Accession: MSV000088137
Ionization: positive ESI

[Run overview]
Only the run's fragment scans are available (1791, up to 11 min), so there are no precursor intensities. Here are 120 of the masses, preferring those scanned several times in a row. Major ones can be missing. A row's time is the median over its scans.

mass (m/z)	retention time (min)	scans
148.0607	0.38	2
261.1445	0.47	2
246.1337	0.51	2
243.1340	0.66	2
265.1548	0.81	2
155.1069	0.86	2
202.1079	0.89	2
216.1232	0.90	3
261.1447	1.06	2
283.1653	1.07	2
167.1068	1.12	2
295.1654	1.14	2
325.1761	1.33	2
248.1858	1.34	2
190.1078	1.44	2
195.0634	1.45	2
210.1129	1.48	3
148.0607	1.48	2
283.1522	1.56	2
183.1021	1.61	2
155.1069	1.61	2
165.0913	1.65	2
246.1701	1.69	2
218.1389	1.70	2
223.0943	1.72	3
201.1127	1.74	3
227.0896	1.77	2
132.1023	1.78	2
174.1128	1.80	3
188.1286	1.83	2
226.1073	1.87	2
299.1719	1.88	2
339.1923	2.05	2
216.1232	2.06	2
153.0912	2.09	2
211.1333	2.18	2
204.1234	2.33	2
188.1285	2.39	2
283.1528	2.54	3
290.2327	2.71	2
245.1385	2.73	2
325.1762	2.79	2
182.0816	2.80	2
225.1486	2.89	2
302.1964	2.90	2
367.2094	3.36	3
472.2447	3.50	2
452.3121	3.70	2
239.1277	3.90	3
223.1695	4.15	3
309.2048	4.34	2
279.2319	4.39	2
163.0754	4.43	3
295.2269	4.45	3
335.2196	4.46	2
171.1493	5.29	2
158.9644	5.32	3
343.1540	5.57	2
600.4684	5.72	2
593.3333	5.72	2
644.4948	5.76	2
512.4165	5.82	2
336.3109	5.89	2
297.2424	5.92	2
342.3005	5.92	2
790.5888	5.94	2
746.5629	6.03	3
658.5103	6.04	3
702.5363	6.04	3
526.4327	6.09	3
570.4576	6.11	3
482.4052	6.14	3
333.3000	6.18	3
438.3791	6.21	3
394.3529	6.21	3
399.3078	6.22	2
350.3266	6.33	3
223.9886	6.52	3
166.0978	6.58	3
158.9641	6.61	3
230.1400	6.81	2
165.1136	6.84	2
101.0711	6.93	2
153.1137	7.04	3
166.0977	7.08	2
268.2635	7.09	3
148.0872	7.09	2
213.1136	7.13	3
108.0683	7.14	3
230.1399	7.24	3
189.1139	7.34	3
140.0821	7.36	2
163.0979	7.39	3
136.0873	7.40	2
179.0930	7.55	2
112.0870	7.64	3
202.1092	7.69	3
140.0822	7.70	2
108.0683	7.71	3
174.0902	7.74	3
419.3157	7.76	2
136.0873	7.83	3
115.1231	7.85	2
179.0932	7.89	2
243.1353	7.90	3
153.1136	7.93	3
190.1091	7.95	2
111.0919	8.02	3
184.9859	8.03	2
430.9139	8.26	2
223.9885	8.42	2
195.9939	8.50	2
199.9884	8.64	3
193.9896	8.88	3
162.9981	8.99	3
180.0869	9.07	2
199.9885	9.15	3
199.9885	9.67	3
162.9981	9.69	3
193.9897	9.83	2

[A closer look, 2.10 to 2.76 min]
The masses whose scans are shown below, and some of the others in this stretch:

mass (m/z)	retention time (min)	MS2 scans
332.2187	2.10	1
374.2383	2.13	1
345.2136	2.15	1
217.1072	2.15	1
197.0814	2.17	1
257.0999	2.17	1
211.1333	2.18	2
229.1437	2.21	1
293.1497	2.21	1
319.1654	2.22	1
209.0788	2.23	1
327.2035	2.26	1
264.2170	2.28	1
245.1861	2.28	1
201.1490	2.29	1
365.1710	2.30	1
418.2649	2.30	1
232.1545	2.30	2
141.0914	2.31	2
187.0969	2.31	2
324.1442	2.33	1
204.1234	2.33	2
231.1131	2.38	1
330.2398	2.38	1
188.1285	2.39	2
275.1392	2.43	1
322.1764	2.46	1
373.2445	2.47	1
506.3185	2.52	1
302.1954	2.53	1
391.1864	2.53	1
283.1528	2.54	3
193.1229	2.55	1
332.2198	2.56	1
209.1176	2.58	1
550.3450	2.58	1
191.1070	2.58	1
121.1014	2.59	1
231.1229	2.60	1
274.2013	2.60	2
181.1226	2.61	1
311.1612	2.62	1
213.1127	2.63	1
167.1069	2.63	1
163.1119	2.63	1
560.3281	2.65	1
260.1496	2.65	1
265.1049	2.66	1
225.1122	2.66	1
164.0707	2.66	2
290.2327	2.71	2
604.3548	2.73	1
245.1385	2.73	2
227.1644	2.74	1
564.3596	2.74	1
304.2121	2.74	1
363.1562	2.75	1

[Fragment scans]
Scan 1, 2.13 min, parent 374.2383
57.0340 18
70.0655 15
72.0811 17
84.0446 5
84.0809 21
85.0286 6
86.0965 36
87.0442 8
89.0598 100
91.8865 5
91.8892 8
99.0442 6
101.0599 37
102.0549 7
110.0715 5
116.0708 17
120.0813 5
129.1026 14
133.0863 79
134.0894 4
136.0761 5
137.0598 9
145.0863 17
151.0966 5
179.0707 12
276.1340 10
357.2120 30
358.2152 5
Composition C15H36NO9+; not identified further.
Assigned peaks:
  57.0340 C3H5O+
  85.0286 C4H5O2+
  87.0442 C4H7O2+
  89.0598 C4H9O2+
  99.0442 C5H7O2+
  101.0599 C5H9O2+
  133.0863 C6H13O3+
  137.0598 C8H9O2+
  145.0863 C7H13O3+
  151.0966 C6H15O4+
  179.0707 C10H11O3+
  357.2120 C15H33O9+ (loss of NH3)

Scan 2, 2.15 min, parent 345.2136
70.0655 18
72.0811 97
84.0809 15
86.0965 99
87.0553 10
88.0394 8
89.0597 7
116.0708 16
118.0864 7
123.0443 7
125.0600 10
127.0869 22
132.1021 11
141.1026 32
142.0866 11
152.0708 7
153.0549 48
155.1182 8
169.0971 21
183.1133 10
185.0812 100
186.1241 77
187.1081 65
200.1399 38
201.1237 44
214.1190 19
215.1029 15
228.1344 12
Likely formula C15H28N4O5 ([M+H]+, ion C15H29N4O5+).
Assigned peaks:
  70.0655 C4H8N+
  72.0811 C4H10N+
  84.0809 C5H10N+
  86.0965 C5H12N+
  87.0553 C3H7N2O+
  88.0394 C3H6NO2+
  89.0597 C4H9O2+
  116.0708 C5H10NO2+
  118.0864 C5H12NO2+
  123.0443 C7H7O2+
  125.0600 C7H9O2+
  127.0869 C6H11N2O+
  132.1021 C6H14NO2+
  141.1026 C7H13N2O+
  142.0866 C7H12NO2+
  152.0708 C8H10NO2+
  153.0549 C8H9O3+
  155.1182 C8H15N2O+
  169.0971 C8H13N2O2+
  183.1133 C9H15N2O2+
  185.0812 C9H13O4+
  186.1241 C8H16N3O2+
  187.1081 C8H15N2O3+
  200.1399 C9H18N3O2+
  201.1237 C9H17N2O3+
  214.1190 C9H16N3O3+
  215.1029 C9H15N2O4+
  228.1344 C10H18N3O3+

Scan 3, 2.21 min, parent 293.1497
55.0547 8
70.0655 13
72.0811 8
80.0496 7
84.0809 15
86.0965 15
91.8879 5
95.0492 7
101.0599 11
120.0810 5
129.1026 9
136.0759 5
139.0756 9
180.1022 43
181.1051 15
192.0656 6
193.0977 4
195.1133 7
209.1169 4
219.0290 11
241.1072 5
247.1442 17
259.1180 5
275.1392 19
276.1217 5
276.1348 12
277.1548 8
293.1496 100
Composition C15H21N2O4+; not identified further.
Assigned peaks:
  55.0547 C4H7+
  70.0655 C4H8N+
  72.0811 C4H10N+
  80.0496 C5H6N+
  84.0809 C5H10N+
  86.0965 C5H12N+
  95.0492 C6H7O+
  101.0599 C5H9O2+
  120.0810 C8H10N+
  129.1026 C6H13N2O+
  136.0759 C8H10NO+
  139.0756 C8H11O2+
  180.1022 C10H14NO2+
  192.0656 C10H10NO3+
  193.0977 C10H13N2O2+
  195.1133 C10H15N2O2+ (loss of C5H6O2)
  209.1169 C12H17O3+ (loss of C3H4N2O)
  247.1442 C14H19N2O2+ (loss of CH2O2)
  275.1392 C15H19N2O3+ (loss of H2O)
  293.1496 C15H21N2O4+ (precursor)

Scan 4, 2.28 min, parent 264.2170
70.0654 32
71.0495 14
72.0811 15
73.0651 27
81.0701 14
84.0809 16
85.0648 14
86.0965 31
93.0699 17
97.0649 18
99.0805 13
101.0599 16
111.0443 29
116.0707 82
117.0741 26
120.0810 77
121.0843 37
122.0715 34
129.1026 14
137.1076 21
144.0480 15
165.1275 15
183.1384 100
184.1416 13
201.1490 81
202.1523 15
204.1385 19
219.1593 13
Best ion formula, uncertain: C13H30NO4+.
Assigned peaks:
  71.0495 C4H7O+
  73.0651 C4H9O+
  81.0701 C6H9+
  85.0648 C5H9O+
  93.0699 C7H9+
  97.0649 C6H9O+
  99.0805 C6H11O+
  101.0599 C5H9O2+
  111.0443 C6H7O2+
  165.1275 C11H17O+
  183.1384 C11H19O2+
  201.1490 C11H21O3+
  219.1593 C11H23O4+ (loss of C2H7N)

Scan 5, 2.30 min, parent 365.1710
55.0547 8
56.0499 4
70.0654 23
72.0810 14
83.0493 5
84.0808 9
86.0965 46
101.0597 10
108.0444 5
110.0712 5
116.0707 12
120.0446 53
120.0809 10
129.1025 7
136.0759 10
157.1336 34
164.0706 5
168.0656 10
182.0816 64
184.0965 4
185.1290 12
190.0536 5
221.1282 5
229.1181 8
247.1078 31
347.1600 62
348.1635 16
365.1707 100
Composition C18H25N2O6+; not identified further.
Assigned peaks:
  55.0547 C4H7+
  56.0499 C3H6N+
  70.0654 C4H8N+
  72.0810 C4H10N+
  83.0493 C5H7O+
  84.0808 C5H10N+
  86.0965 C5H12N+
  101.0597 C5H9O2+
  108.0444 C6H6NO+
  116.0707 C5H10NO2+
  120.0446 C7H6NO+
  120.0809 C8H10N+
  129.1025 C6H13N2O+
  136.0759 C8H10NO+
  157.1336 C8H17N2O+
  164.0706 C9H10NO2+
  168.0656 C8H10NO3+
  182.0816 C9H12NO3+
  184.0965 C9H14NO3+
  185.1290 C9H17N2O2+
  221.1282 C12H17N2O2+
  229.1181 C10H17N2O4+
  247.1078 C13H15N2O3+
  347.1600 C18H23N2O5+ (loss of H2O)
  365.1707 C18H25N2O6+ (precursor)

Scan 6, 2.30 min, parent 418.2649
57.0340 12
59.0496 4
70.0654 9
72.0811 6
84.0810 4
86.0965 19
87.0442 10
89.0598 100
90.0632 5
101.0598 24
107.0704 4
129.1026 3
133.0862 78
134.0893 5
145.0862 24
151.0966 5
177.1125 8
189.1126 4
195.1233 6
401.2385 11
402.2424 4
Likely formula C17H36O10 ([M+NH4]+, ion C17H40NO10+).
Assigned peaks:
  57.0340 C3H5O+
  87.0442 C4H7O2+
  89.0598 C4H9O2+
  101.0598 C5H9O2+
  107.0704 C4H11O3+
  133.0862 C6H13O3+
  145.0862 C7H13O3+
  151.0966 C6H15O4+
  177.1125 C8H17O4+
  195.1233 C8H19O5+
  401.2385 C17H37O10+ (loss of NH3)

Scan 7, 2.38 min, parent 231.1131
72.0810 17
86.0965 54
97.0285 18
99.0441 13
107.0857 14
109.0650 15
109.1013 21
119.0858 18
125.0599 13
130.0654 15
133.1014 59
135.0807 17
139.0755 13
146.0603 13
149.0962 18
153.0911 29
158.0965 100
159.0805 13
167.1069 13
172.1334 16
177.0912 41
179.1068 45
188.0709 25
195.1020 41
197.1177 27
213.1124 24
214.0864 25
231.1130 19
Composition C13H15N2O2+; not identified further. Class: Harmala alkaloids.
Assigned peaks:
  72.0810 C4H10N+
  97.0285 C5H5O2+
  99.0441 C5H7O2+
  107.0857 C8H11+
  109.0650 C7H9O+
  119.0858 C9H11+
  125.0599 C7H9O2+
  130.0654 C9H8N+
  133.1014 C10H13+ (loss of C3H2N2O2)
  135.0807 C9H11O+ (loss of C4H4N2O)
  139.0755 C8H11O2+ (loss of C5H4N2)
  146.0603 C9H8NO+ (loss of C4H7NO)
  149.0962 C10H13O+ (loss of C3H2N2O)
  153.0911 C9H13O2+ (loss of C4H2N2)
  158.0965 C11H12N+ (loss of C2H3NO2)
  159.0805 C11H11O+ (loss of C2H4N2O)
  177.0912 C11H13O2+ (loss of C2H2N2)
  188.0709 C11H10NO2+ (loss of C2H5N)
  214.0864 C13H12NO2+ (loss of NH3)
  231.1130 C13H15N2O2+ (precursor)

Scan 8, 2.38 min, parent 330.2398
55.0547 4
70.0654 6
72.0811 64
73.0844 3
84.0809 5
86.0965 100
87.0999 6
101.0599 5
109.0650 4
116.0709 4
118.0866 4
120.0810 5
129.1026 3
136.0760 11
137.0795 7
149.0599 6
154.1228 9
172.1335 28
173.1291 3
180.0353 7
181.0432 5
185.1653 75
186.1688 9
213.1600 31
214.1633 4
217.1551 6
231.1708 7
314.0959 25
Likely formula C16H31N3O4 ([M+H]+, ion C16H32N3O4+).
Assigned peaks:
  55.0547 C4H7+
  70.0654 C4H8N+
  72.0811 C4H10N+
  84.0809 C5H10N+
  86.0965 C5H12N+
  101.0599 C5H9O2+
  109.0650 C7H9O+
  116.0709 C5H10NO2+
  118.0866 C5H12NO2+
  120.0810 C8H10N+
  136.0760 C8H10NO+
  149.0599 C9H9O2+
  154.1228 C9H16NO+
  172.1335 C9H18NO2+
  185.1653 C10H21N2O+
  213.1600 C11H21N2O2+
  217.1551 C10H21N2O3+
  231.1708 C11H23N2O3+ (loss of C5H9NO)

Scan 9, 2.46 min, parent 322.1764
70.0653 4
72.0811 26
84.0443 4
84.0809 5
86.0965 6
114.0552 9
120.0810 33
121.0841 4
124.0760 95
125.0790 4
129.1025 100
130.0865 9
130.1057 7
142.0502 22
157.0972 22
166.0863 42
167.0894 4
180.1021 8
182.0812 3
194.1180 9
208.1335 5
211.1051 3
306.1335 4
Likely formula C16H23N3O4 ([M+H]+, ion C16H24N3O4+).
Assigned peaks:
  72.0811 C4H10N+
  84.0443 C4H6NO+
  84.0809 C5H10N+
  86.0965 C5H12N+
  114.0552 C5H8NO2+
  120.0810 C8H10N+
  124.0760 C7H10NO+
  129.1025 C6H13N2O+
  130.0865 C6H12NO2+
  142.0502 C6H8NO3+
  157.0972 C7H13N2O2+
  166.0863 C9H12NO2+
  180.1021 C10H14NO2+
  194.1180 C11H16NO2+
  208.1335 C12H18NO2+

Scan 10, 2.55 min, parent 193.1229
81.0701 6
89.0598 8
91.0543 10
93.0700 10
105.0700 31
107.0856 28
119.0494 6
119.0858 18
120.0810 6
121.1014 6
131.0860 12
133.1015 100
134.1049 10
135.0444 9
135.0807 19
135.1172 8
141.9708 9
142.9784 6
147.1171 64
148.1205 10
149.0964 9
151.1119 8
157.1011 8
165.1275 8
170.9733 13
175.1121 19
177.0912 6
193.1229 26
Likely formula C12H16O2 ([M+H]+, ion C12H17O2+).
Assigned peaks:
  81.0701 C6H9+
  91.0543 C7H7+
  93.0700 C7H9+
  105.0700 C8H9+ (loss of C4H8O2)
  107.0856 C8H11+ (loss of C4H6O2)
  119.0494 C8H7O+ (loss of C4H10O)
  119.0858 C9H11+ (loss of C3H6O2)
  121.1014 C9H13+ (loss of C3H4O2)
  131.0860 C10H11+ (loss of C2H6O2)
  133.1015 C10H13+ (loss of C2H4O2)
  135.0444 C8H7O2+ (loss of C4H10)
  135.0807 C9H11O+ (loss of C3H6O)
  135.1172 C10H15+ (loss of C2H2O2)
  147.1171 C11H15+ (loss of CH2O2)
  149.0964 C10H13O+ (loss of C2H4O)
  151.1119 C10H15O+ (loss of C2H2O)
  157.1011 C12H13+ (loss of 2 H2O)
  165.1275 C11H17O+ (loss of CO)
  175.1121 C12H15O+ (loss of H2O)
  177.0912 C11H13O2+ (loss of CH4)
  193.1229 C12H17O2+ (precursor)

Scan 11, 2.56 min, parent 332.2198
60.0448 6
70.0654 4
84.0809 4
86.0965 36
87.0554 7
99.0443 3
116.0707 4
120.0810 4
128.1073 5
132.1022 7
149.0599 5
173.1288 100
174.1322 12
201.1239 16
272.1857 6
Likely formula C15H29N3O5 ([M+H]+, ion C15H30N3O5+).
Assigned peaks:
  60.0448 C2H6NO+
  84.0809 C5H10N+
  86.0965 C5H12N+
  87.0554 C3H7N2O+
  116.0707 C5H10NO2+
  120.0810 C8H10N+
  128.1073 C7H14NO+
  132.1022 C6H14NO2+
  149.0599 C9H9O2+
  173.1288 C8H17N2O2+
  201.1239 C9H17N2O3+
  272.1857 C14H26NO4+ (loss of CH4N2O)
Possible structures for C15H29N3O5 [M+H]+ (probability):
  16% Ser-Ile-Ile, CCC(C)C(NC(=O)C(NC(=O)C(N)CO)C(C)CC)C(=O)O
  10% Ser-Ile-Leu, CCC(C)C(NC(=O)C(N)CO)C(=O)NC(CC(C)C)C(=O)O
  4% Ser-Leu-Leu, CC(C)CC(NC(=O)C(CC(C)C)NC(=O)C(N)CO)C(=O)O
  4% Ser-Leu-Ile, CCC(C)C(NC(=O)C(CC(C)C)NC(=O)C(N)CO)C(=O)O
  66% other

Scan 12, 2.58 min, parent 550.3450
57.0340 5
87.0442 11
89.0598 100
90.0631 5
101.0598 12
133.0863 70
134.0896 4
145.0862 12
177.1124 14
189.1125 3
Tentatively OCCOCCOCCOCC(COCCOCCO)(COCCOCCO)COCCOCCO or a related isomer (C23H48O13, [M+NH4]+).
Assigned peaks:
  57.0340 C3H5O+
  87.0442 C4H7O2+
  89.0598 C4H9O2+
  101.0598 C5H9O2+
  133.0863 C6H13O3+
  145.0862 C7H13O3+
  177.1124 C8H17O4+

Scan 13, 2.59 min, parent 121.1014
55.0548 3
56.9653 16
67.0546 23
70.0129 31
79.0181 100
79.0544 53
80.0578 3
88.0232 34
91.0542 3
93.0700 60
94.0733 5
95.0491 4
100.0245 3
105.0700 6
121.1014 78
Composition C9H13+; not identified further. This scan alone may not settle the call.

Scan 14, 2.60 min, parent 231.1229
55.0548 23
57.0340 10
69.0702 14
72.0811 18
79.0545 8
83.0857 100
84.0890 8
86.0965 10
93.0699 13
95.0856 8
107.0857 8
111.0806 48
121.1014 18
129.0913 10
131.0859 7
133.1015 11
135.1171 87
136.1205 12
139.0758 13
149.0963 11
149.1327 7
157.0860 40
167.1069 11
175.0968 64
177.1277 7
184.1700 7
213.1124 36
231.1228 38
Losses from the precursor: H2O to 213.1124, CH2O2 + H2O to 167.1069, C6H10O5 to 69.0702. Low-mass fragments fit 157.0860 C8H13O3+, 139.0758 C8H11O2+, 129.0913 C7H13O2+, 121.1014 C9H13+, 111.0806 C7H11O+, 107.0857 C8H11+, 95.0856 C7H11+, 93.0699 C7H9+, 86.0965 C5H12N+, 83.0857 C6H11+, 79.0545 C6H7+, 72.0811 C4H10N+, 69.0702 C5H9+, 57.0340 C3H5O+, 55.0548 C4H7+. No formula scored well. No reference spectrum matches.

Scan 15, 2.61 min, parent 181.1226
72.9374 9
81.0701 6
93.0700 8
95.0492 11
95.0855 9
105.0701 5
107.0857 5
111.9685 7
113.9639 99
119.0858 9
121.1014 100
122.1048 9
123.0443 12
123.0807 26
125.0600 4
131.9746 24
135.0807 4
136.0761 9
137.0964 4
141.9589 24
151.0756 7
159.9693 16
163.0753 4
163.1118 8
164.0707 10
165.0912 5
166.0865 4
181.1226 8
Likely formula C11H16O2 ([M+H]+, ion C11H17O2+). Some main peaks are unassigned, so the spectrum may be mixed.

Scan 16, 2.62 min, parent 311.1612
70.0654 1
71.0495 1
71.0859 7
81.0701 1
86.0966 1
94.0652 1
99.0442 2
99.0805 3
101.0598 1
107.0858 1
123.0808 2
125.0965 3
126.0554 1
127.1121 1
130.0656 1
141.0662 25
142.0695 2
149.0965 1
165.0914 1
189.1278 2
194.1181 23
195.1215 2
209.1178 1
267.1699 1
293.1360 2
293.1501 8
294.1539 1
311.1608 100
Likely formula C15H22N2O5 ([M+H]+, ion C15H23N2O5+). This scan alone may not settle the call.
Assigned peaks:
  70.0654 C4H8N+
  71.0859 C5H11+
  86.0966 C5H12N+
  94.0652 C6H8N+
  99.0442 C5H7O2+
  99.0805 C6H11O+
  101.0598 C5H9O2+
  107.0858 C8H11+
  123.0808 C8H11O+
  125.0965 C8H13O+
  126.0554 C6H8NO2+
  130.0656 C9H8N+
  141.0662 C6H9N2O2+
  149.0965 C10H13O+
  189.1278 C13H17O+
  194.1181 C11H16NO2+
  209.1178 C12H17O3+
  267.1699 C14H23N2O3+ (loss of CO2)
  293.1501 C15H21N2O4+ (loss of H2O)
  311.1608 C15H23N2O5+ (precursor)

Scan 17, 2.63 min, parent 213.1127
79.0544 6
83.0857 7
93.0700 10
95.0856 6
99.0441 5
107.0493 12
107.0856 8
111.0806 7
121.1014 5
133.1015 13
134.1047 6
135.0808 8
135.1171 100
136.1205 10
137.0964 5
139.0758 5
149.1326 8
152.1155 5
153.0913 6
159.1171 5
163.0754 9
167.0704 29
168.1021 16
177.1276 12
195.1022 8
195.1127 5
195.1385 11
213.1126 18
Likely formula C11H16O4 ([M+H]+, ion C11H17O4+).
Assigned peaks:
  79.0544 C6H7+
  83.0857 C6H11+
  93.0700 C7H9+
  95.0856 C7H11+
  99.0441 C5H7O2+
  107.0493 C7H7O+
  107.0856 C8H11+
  111.0806 C7H11O+
  121.1014 C9H13+ (loss of C2H4O4)
  133.1015 C10H13+ (loss of CH4O4)
  135.0808 C9H11O+ (loss of C2H6O3)
  135.1171 C10H15+ (loss of CH2O4)
  137.0964 C9H13O+ (loss of C2H4O3)
  139.0758 C8H11O2+ (loss of C3H6O2)
  153.0913 C9H13O2+ (loss of C2H4O2)
  163.0754 C10H11O2+
  167.0704 C9H11O3+ (loss of C2H6O)
  195.1022 C11H15O3+ (loss of H2O)
  213.1126 C11H17O4+ (precursor)
Possible structures for C11H16O4 [M+H]+ (probability):
  15% 4-(3-hydroxypropyl)-2,6-dimethoxyphenol, COc1cc(CCCO)cc(OC)c1O
  85% other

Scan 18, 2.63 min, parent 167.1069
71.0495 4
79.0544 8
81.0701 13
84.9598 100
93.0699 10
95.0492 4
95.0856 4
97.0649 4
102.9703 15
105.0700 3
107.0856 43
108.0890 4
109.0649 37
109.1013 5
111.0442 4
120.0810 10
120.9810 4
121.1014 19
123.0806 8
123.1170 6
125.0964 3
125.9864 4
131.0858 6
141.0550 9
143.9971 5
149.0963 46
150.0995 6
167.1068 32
Composition C10H15O2+; not identified further.
Assigned peaks:
  79.0544 C6H7+ (loss of C4H8O2)
  81.0701 C6H9+ (loss of C4H6O2)
  93.0699 C7H9+ (loss of C3H6O2)
  95.0492 C6H7O+ (loss of C4H8O)
  107.0856 C8H11+ (loss of C2H4O2)
  109.0649 C7H9O+ (loss of C3H6O)
  109.1013 C8H13+ (loss of C2H2O2)
  121.1014 C9H13+ (loss of CH2O2)
  123.0806 C8H11O+ (loss of C2H4O)
  123.1170 C9H15+ (loss of CO2)
  131.0858 C10H11+ (loss of 2 H2O)
  149.0963 C10H13O+ (loss of H2O)
  167.1068 C10H15O2+ (precursor)

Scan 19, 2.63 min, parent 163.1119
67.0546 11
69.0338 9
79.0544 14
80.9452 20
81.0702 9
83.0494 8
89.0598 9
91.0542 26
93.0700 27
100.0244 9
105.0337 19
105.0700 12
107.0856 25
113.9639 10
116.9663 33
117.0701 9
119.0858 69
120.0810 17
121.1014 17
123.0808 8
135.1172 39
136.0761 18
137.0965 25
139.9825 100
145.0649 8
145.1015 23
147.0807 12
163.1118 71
Comes out with scan 15, and together they fit one molecule, C11H16O2, as [M+H]+ there and [M+H-H2O]+ here. From this scan alone: Losses from the precursor: H2O to 145.1015, CO to 135.1172, C2H2O to 121.1014. Low-mass fragments fit 145.1015 C11H13+, 137.0965 C9H13O+, 135.1172 C10H15+, 123.0808 C8H11O+, 121.1014 C9H13+, 120.0810 C8H10N+, 119.0858 C9H11+, 117.0701 C9H9+, 107.0856 C8H11+, 105.0700 C8H9+, 93.0700 C7H9+, 91.0542 C7H7+, 83.0494 C5H7O+, 81.0702 C6H9+, 79.0544 C6H7+, 69.0338 C4H5O+, 67.0546 C5H7+. Commonly read as 120.0810 (phenylalanine immonium), 91.0542 (benzyl or tropylium), though other structures fit. No formula scored well. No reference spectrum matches.

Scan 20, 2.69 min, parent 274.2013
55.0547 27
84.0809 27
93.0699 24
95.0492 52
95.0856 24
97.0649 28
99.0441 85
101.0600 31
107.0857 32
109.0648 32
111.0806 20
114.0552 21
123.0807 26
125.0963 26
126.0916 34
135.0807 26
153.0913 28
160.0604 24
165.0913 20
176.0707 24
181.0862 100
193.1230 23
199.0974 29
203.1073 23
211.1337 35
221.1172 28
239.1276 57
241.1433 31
Best ion formula, uncertain: C14H28NO4+.
Assigned peaks:
  55.0547 C4H7+
  93.0699 C7H9+
  95.0492 C6H7O+
  95.0856 C7H11+
  97.0649 C6H9O+
  99.0441 C5H7O2+
  101.0600 C5H9O2+
  107.0857 C8H11+
  109.0648 C7H9O+
  111.0806 C7H11O+
  123.0807 C8H11O+
  125.0963 C8H13O+
  135.0807 C9H11O+
  160.0604 C6H10NO4+
  193.1230 C12H17O2+
  211.1337 C12H19O3+

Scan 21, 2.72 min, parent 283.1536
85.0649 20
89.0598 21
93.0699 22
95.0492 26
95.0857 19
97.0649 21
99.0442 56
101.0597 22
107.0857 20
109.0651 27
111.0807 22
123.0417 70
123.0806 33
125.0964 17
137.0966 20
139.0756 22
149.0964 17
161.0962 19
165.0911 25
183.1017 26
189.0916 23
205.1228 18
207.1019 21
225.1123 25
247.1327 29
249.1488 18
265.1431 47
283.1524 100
Losses from the precursor: H2O to 265.1431, 2 H2O to 247.1327, C6H10O4 to 137.0966. Low-mass fragments fit 149.0964 C10H13O+, 137.0966 C9H13O+, 125.0964 C8H13O+, 123.0806 C8H11O+, 111.0807 C7H11O+, 109.0651 C7H9O+, 107.0857 C8H11+, 101.0597 C5H9O2+, 99.0442 C5H7O2+, 97.0649 C6H9O+, 95.0857 C7H11+, 95.0492 C6H7O+, 93.0699 C7H9+, 89.0598 C4H9O2+, 85.0649 C5H9O+. Commonly read as 89.0598 (polyethylene glycol unit), though other structures fit. No formula scored well. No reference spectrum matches.

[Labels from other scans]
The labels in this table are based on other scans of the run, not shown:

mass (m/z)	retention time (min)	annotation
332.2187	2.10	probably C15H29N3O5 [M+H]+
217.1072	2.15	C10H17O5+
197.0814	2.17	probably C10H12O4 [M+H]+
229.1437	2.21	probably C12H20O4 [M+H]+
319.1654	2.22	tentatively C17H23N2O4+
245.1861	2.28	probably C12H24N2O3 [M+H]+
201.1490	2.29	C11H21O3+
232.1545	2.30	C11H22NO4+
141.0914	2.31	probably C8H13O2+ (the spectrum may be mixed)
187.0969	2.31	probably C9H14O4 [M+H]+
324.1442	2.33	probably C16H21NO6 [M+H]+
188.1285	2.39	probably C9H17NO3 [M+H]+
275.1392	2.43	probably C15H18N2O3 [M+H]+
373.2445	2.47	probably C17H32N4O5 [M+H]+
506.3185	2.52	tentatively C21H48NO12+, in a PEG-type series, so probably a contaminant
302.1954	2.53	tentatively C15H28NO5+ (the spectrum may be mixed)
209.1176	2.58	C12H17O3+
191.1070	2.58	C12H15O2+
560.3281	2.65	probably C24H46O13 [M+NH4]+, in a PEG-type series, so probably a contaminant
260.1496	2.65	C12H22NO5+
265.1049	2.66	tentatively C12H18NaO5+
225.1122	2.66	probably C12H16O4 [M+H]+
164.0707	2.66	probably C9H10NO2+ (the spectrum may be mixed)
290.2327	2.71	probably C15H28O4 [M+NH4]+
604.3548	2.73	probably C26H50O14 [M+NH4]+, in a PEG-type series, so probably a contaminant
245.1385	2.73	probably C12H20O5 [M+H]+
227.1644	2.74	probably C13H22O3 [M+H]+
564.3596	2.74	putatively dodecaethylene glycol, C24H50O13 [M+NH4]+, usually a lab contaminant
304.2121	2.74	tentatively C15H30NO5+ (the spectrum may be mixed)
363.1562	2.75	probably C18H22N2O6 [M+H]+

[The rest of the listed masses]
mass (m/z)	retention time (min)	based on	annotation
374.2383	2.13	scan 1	C15H36NO9+, in a PEG-type series, so probably a contaminant
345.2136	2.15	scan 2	probably C15H28N4O5 [M+H]+
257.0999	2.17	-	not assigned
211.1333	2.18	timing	probably [M+H-H2O]+ of the molecule that gives 229.1437 (C12H20O4)
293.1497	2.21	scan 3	C15H21N2O4+
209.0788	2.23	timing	probably [M+Na]+ of the molecule that gives 187.0969 (C9H14O4)
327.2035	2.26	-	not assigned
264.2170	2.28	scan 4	tentatively C13H30NO4+
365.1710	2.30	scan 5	C18H25N2O6+
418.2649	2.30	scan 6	probably C17H36O10 [M+NH4]+, in a PEG-type series, so probably a contaminant
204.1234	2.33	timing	probably [M+NH4]+ of the molecule that gives 187.0969 (C9H14O4)
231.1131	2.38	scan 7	C13H15N2O2+
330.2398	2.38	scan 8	probably C16H31N3O4 [M+H]+
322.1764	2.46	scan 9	probably C16H23N3O4 [M+H]+
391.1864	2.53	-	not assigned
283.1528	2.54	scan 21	not assigned
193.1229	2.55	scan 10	probably C12H16O2 [M+H]+
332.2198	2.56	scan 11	probably C15H29N3O5 [M+H]+
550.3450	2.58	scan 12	tentatively OCCOCCOCCOCC(COCCOCCO)(COCCOCCO)COCCOCCO or an isomer, C23H48O13 [M+NH4]+, usually a lab contaminant
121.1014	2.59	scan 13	probably C9H13+
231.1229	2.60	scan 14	not assigned
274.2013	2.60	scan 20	tentatively C14H28NO4+
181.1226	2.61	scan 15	probably C11H16O2 [M+H]+ (the spectrum may be mixed)
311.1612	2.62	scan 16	probably C15H22N2O5 [M+H]+
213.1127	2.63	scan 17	probably C11H16O4 [M+H]+
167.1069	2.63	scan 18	C10H15O2+
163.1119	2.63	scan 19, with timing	probably [M+H-H2O]+ of the molecule that gives 181.1226 (C11H16O2)

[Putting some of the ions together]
- At 2.21 min, 2 masses probably come from one molecule, C12H20O4: 229.1437 [M+H]+ and 211.1333 [M+H-H2O]+.
- At 2.31 min, 3 masses probably come from one molecule, C9H14O4: 187.0969 [M+H]+, 209.0788 [M+Na]+ and 204.1234 [M+NH4]+.
- At 2.61 min, 2 masses probably come from one molecule, C11H16O2: 181.1226 [M+H]+ and 163.1119 [M+H-H2O]+.